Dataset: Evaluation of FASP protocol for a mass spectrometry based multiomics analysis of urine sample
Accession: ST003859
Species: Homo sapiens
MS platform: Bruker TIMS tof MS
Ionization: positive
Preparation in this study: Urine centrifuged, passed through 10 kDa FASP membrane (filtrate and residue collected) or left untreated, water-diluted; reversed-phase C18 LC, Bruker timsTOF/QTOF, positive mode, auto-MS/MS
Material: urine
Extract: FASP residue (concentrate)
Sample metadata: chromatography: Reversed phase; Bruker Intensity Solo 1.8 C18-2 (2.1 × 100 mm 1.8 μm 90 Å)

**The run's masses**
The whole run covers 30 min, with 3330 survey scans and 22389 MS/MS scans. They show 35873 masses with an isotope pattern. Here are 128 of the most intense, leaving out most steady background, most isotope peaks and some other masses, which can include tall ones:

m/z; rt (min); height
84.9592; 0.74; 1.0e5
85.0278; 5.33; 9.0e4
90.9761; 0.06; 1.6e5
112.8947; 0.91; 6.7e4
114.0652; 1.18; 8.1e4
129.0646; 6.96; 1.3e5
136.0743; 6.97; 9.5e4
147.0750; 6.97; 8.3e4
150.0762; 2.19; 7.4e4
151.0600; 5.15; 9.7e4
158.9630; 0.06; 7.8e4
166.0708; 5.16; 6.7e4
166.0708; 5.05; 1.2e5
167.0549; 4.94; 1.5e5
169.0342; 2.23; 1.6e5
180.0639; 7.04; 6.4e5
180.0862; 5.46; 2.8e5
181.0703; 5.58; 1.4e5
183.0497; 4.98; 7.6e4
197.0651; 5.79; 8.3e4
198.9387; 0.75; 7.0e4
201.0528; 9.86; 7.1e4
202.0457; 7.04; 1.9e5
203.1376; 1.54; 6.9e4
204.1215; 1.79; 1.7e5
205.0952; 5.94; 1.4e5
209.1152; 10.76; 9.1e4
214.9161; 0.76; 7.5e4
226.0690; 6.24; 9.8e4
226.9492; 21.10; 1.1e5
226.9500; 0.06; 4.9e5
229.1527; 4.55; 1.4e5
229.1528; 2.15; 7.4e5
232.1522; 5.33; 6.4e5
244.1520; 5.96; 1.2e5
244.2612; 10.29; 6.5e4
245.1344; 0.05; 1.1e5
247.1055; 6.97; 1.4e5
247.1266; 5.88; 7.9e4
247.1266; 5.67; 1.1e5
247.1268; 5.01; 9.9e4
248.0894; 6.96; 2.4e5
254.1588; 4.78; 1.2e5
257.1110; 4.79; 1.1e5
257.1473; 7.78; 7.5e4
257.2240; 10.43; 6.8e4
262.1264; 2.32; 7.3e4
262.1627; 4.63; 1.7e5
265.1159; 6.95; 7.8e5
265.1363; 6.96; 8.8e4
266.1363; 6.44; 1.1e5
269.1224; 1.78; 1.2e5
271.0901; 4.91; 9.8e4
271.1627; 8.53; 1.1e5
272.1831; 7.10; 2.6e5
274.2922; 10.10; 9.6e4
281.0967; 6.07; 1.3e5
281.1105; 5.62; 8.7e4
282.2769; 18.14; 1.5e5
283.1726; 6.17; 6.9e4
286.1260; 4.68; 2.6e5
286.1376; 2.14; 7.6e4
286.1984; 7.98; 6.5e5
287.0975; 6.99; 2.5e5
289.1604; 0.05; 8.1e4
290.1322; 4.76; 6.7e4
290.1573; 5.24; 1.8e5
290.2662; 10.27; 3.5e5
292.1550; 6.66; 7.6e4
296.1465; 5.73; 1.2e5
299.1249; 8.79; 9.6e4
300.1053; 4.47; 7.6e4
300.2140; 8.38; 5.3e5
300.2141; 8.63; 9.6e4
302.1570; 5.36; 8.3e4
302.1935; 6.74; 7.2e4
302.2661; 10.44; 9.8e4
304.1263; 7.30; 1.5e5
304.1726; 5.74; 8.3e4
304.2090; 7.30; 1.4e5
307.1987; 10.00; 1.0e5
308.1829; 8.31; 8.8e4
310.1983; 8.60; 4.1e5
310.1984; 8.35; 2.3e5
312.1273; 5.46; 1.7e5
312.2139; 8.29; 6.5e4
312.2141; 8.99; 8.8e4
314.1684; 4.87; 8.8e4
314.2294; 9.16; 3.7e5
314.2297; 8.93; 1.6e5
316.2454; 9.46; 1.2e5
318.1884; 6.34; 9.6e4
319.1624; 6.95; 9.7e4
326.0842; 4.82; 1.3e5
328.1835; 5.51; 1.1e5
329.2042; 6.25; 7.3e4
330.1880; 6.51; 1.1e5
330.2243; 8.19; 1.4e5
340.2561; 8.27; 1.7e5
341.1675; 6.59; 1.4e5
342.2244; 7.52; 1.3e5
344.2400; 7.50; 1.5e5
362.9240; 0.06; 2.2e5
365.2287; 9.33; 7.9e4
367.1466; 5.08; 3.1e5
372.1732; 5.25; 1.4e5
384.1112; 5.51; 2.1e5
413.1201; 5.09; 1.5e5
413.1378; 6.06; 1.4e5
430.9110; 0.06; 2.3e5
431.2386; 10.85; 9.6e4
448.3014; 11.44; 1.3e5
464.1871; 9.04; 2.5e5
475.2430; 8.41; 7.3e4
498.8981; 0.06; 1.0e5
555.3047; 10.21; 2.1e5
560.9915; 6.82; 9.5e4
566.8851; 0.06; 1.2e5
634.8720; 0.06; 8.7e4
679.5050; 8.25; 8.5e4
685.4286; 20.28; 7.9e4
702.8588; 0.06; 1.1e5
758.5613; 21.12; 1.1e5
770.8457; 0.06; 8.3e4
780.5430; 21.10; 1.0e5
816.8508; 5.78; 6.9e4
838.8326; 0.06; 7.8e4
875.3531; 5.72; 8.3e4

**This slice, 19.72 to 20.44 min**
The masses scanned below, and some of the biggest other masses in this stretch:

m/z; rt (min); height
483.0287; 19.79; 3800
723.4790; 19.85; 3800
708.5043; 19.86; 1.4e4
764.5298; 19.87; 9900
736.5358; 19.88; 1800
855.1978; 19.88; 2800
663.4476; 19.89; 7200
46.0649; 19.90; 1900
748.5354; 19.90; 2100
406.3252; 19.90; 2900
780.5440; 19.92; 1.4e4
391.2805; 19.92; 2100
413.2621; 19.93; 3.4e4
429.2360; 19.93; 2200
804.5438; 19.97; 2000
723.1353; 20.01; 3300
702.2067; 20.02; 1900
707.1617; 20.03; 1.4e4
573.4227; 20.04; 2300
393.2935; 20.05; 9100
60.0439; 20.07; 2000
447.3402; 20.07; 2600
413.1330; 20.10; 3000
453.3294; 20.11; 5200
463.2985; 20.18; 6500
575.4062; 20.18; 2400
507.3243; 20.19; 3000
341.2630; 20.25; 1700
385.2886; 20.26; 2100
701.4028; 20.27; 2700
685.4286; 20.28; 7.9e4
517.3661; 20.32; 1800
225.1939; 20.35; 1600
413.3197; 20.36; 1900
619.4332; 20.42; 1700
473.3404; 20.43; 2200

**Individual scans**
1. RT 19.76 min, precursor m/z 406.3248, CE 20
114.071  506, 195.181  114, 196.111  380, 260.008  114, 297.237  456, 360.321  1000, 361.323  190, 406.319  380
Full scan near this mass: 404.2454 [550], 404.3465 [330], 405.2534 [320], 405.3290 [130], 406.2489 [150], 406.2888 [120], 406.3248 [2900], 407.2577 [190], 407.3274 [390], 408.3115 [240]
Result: Mass differences fit CH2O2 to 360.321. Ion formula probably C23H45NNaO3+. This ion alone may not settle the call.

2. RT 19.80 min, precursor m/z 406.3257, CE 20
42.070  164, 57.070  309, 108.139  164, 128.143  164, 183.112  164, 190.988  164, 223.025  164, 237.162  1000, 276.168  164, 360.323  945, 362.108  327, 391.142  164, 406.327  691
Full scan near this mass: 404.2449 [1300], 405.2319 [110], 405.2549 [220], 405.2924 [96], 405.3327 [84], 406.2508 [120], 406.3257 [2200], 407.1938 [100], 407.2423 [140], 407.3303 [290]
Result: Ion formula probably C23H45NNaO3+. This ion alone may not settle the call.

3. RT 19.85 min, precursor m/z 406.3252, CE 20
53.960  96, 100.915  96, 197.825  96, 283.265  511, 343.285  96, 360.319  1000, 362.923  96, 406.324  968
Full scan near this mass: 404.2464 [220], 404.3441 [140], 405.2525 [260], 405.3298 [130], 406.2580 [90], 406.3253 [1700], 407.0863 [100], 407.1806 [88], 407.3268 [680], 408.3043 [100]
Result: Ion formula probably C23H45NNaO3+. This ion alone may not settle the call.

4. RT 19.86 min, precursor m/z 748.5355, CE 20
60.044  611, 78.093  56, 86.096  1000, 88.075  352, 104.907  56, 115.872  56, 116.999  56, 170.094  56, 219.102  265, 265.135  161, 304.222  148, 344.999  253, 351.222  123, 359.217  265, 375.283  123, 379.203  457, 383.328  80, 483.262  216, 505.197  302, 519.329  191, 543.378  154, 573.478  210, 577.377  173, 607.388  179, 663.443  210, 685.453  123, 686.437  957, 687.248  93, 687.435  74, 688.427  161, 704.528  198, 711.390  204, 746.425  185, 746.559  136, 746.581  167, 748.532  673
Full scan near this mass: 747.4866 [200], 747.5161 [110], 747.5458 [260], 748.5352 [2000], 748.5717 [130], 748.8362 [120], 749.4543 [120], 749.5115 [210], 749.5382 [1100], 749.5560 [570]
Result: Fragments with one fitting formula: 88.075 C4H10NO+, 86.096 C5H12N+, 60.044 C2H6NO+. Commonly read as 86.096 (leucine or isoleucine immonium), though other structures fit.

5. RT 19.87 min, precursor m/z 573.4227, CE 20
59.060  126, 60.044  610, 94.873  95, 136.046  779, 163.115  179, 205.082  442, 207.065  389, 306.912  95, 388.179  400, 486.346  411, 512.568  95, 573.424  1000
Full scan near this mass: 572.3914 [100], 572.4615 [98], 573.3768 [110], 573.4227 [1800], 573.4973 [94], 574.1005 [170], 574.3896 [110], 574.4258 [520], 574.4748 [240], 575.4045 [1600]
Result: Fragments with one fitting formula: 60.044 C2H6NO+, 59.060 C2H7N2+.

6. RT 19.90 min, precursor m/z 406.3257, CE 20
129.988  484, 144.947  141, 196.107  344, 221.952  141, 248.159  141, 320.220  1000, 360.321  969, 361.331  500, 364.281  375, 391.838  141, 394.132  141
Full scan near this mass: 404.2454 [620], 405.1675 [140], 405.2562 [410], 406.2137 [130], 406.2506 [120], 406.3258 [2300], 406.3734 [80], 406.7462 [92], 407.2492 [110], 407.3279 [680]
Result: Mass differences fit C3H6 to 364.281, CH2O2 to 360.321.

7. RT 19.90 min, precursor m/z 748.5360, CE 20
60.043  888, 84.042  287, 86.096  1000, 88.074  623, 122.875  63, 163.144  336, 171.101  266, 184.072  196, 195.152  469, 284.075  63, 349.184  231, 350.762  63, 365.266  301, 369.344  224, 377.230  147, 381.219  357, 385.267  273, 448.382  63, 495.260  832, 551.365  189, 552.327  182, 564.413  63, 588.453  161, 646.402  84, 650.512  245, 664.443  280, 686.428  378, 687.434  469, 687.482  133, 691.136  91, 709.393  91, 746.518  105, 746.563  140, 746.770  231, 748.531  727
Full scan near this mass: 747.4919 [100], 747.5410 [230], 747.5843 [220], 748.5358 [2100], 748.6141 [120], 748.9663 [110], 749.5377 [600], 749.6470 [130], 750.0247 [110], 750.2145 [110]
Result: Fragments with one fitting formula: 86.096 C5H12N+, 60.043 C2H6NO+.

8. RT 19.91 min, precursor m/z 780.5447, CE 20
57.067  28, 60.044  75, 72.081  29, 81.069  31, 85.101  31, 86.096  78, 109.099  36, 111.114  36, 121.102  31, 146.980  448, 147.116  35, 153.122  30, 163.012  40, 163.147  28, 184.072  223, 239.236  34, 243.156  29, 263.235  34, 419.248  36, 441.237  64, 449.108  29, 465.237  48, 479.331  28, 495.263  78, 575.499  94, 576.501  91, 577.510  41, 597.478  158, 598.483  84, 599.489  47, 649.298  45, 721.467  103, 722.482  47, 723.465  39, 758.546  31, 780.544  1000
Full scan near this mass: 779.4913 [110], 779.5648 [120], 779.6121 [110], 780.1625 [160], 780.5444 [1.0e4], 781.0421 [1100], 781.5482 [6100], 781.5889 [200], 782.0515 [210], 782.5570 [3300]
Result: Fragment formulas: 441.237 C23H38O6P+, 146.980 C2H5NaO4P+, 86.096 C5H12N+, 60.044 C2H6NO+. A weak lead: PC 34:2, C42H80NO8P, [M+Na]+. Estimated probability 0.54.

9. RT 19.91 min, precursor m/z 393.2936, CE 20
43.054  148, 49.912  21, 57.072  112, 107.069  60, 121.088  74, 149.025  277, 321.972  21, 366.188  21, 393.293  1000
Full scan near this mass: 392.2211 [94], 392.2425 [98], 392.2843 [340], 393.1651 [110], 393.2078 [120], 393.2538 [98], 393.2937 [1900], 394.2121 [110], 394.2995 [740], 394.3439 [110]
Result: Ion formula probably C22H42NaO4+. A better scan would help confirm this.

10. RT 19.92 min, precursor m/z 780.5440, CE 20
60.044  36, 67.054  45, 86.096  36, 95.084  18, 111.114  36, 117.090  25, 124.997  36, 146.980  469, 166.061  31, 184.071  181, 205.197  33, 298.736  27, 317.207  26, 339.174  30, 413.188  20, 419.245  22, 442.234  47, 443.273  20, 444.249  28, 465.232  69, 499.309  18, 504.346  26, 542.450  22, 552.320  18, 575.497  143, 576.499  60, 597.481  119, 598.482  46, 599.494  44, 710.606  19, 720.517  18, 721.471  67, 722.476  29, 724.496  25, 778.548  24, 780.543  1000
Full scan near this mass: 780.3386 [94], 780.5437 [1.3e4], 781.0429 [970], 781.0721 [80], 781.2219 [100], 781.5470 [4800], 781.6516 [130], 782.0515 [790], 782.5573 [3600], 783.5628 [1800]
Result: Mass differences fit C3H9N to 721.471. Assigned product ions: 721.471 C39H71NaO8P+, 575.497 C35H68NaO4+, 442.234 C22H37NO6P+, 146.980 C2H5NaO4P+, 67.054 C5H7+, 60.044 C2H6NO+. A weak lead: PC 34:2, C42H80NO8P, [M+Na]+. Estimated probability 0.63.

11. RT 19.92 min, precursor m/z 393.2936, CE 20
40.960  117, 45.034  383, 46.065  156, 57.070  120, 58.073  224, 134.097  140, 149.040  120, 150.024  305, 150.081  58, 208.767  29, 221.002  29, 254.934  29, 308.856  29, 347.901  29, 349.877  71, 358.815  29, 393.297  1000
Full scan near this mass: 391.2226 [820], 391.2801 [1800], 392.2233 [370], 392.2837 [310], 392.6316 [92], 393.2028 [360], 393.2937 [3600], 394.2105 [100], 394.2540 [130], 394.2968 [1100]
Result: Fragments with one fitting formula: 57.070 C4H9+, 46.065 C2H8N+.

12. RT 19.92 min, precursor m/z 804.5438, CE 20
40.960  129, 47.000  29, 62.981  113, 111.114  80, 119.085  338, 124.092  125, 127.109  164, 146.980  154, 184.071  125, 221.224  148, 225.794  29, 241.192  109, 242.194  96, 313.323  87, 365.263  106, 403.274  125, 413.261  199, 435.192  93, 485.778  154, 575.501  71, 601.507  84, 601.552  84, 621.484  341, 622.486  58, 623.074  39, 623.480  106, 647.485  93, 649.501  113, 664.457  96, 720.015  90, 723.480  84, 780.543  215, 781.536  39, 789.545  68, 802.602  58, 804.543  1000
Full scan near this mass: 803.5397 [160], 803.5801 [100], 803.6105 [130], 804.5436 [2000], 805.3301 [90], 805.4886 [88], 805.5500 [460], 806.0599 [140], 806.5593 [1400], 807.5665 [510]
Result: Fragment formulas: 621.484 C41H65O4+, 119.085 C9H11+. Ion formula probably C44H80NNaO8P+.

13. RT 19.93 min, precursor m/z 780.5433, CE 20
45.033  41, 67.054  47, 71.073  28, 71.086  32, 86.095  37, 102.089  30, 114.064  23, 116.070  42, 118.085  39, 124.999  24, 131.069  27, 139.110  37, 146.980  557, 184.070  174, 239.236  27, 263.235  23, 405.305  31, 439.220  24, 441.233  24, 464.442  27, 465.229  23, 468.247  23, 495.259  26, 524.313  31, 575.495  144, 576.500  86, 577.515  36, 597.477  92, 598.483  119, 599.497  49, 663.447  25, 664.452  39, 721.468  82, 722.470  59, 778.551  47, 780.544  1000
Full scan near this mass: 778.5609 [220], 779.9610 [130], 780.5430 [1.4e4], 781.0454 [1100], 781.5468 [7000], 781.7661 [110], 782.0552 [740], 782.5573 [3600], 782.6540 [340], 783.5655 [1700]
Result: Assigned ions: 722.470 C38H70NNaO8P+, 599.497 C37H68NaO4+, 575.495 C35H68NaO4+, 146.980 C2H5NaO4P+. A weak lead: PC 34:2, C42H80NO8P, [M+Na]+. Estimated probability 0.64.

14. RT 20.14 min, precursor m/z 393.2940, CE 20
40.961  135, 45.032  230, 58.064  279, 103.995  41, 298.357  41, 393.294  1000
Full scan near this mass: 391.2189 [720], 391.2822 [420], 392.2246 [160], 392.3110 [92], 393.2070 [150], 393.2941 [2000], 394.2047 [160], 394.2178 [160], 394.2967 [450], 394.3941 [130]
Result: Ion formula probably C22H42NaO4+. A better scan would help confirm this.

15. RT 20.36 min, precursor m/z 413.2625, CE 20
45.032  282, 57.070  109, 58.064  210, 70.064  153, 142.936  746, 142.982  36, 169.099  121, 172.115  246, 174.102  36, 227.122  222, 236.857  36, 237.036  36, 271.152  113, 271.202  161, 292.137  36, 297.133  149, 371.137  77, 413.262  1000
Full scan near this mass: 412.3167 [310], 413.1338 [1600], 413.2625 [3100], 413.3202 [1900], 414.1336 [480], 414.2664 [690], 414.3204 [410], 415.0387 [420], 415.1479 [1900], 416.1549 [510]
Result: Fragments with one fitting formula: 70.064 C4H8N+, 58.064 C3H8N+, 57.070 C4H9+. Commonly read as 70.064 (proline immonium), though other structures fit. The spectrum may be mixed.

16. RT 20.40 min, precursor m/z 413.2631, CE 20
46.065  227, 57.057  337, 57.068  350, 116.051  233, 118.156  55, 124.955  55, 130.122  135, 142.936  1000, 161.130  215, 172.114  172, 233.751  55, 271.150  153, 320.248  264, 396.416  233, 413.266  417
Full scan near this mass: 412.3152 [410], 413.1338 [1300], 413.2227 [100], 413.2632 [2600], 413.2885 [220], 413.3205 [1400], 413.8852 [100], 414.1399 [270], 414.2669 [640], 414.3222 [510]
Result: Fragments with one fitting formula: 130.122 C7H16NO+, 46.065 C2H8N+. The spectrum may be mixed.

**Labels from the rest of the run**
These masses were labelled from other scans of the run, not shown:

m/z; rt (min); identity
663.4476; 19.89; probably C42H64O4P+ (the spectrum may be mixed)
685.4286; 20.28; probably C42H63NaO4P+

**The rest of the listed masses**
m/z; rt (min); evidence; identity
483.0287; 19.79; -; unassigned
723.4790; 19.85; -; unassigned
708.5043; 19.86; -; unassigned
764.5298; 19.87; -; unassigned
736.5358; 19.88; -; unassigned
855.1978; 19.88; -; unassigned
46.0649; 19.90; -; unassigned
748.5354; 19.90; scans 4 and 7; unassigned
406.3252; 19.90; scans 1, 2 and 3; tentatively C23H45NNaO3+
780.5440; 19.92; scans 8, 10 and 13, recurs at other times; tentatively PC 34:2, C42H80NO8P [M+Na]+ (perhaps background, or a peak's tail)
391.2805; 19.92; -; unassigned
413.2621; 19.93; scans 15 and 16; unassigned
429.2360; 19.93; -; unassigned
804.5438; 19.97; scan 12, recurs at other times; tentatively C44H80NNaO8P+ (perhaps background, or a peak's tail)
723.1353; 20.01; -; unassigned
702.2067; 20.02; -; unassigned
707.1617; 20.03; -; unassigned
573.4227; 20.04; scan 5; unassigned
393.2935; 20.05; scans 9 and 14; tentatively C22H42NaO4+
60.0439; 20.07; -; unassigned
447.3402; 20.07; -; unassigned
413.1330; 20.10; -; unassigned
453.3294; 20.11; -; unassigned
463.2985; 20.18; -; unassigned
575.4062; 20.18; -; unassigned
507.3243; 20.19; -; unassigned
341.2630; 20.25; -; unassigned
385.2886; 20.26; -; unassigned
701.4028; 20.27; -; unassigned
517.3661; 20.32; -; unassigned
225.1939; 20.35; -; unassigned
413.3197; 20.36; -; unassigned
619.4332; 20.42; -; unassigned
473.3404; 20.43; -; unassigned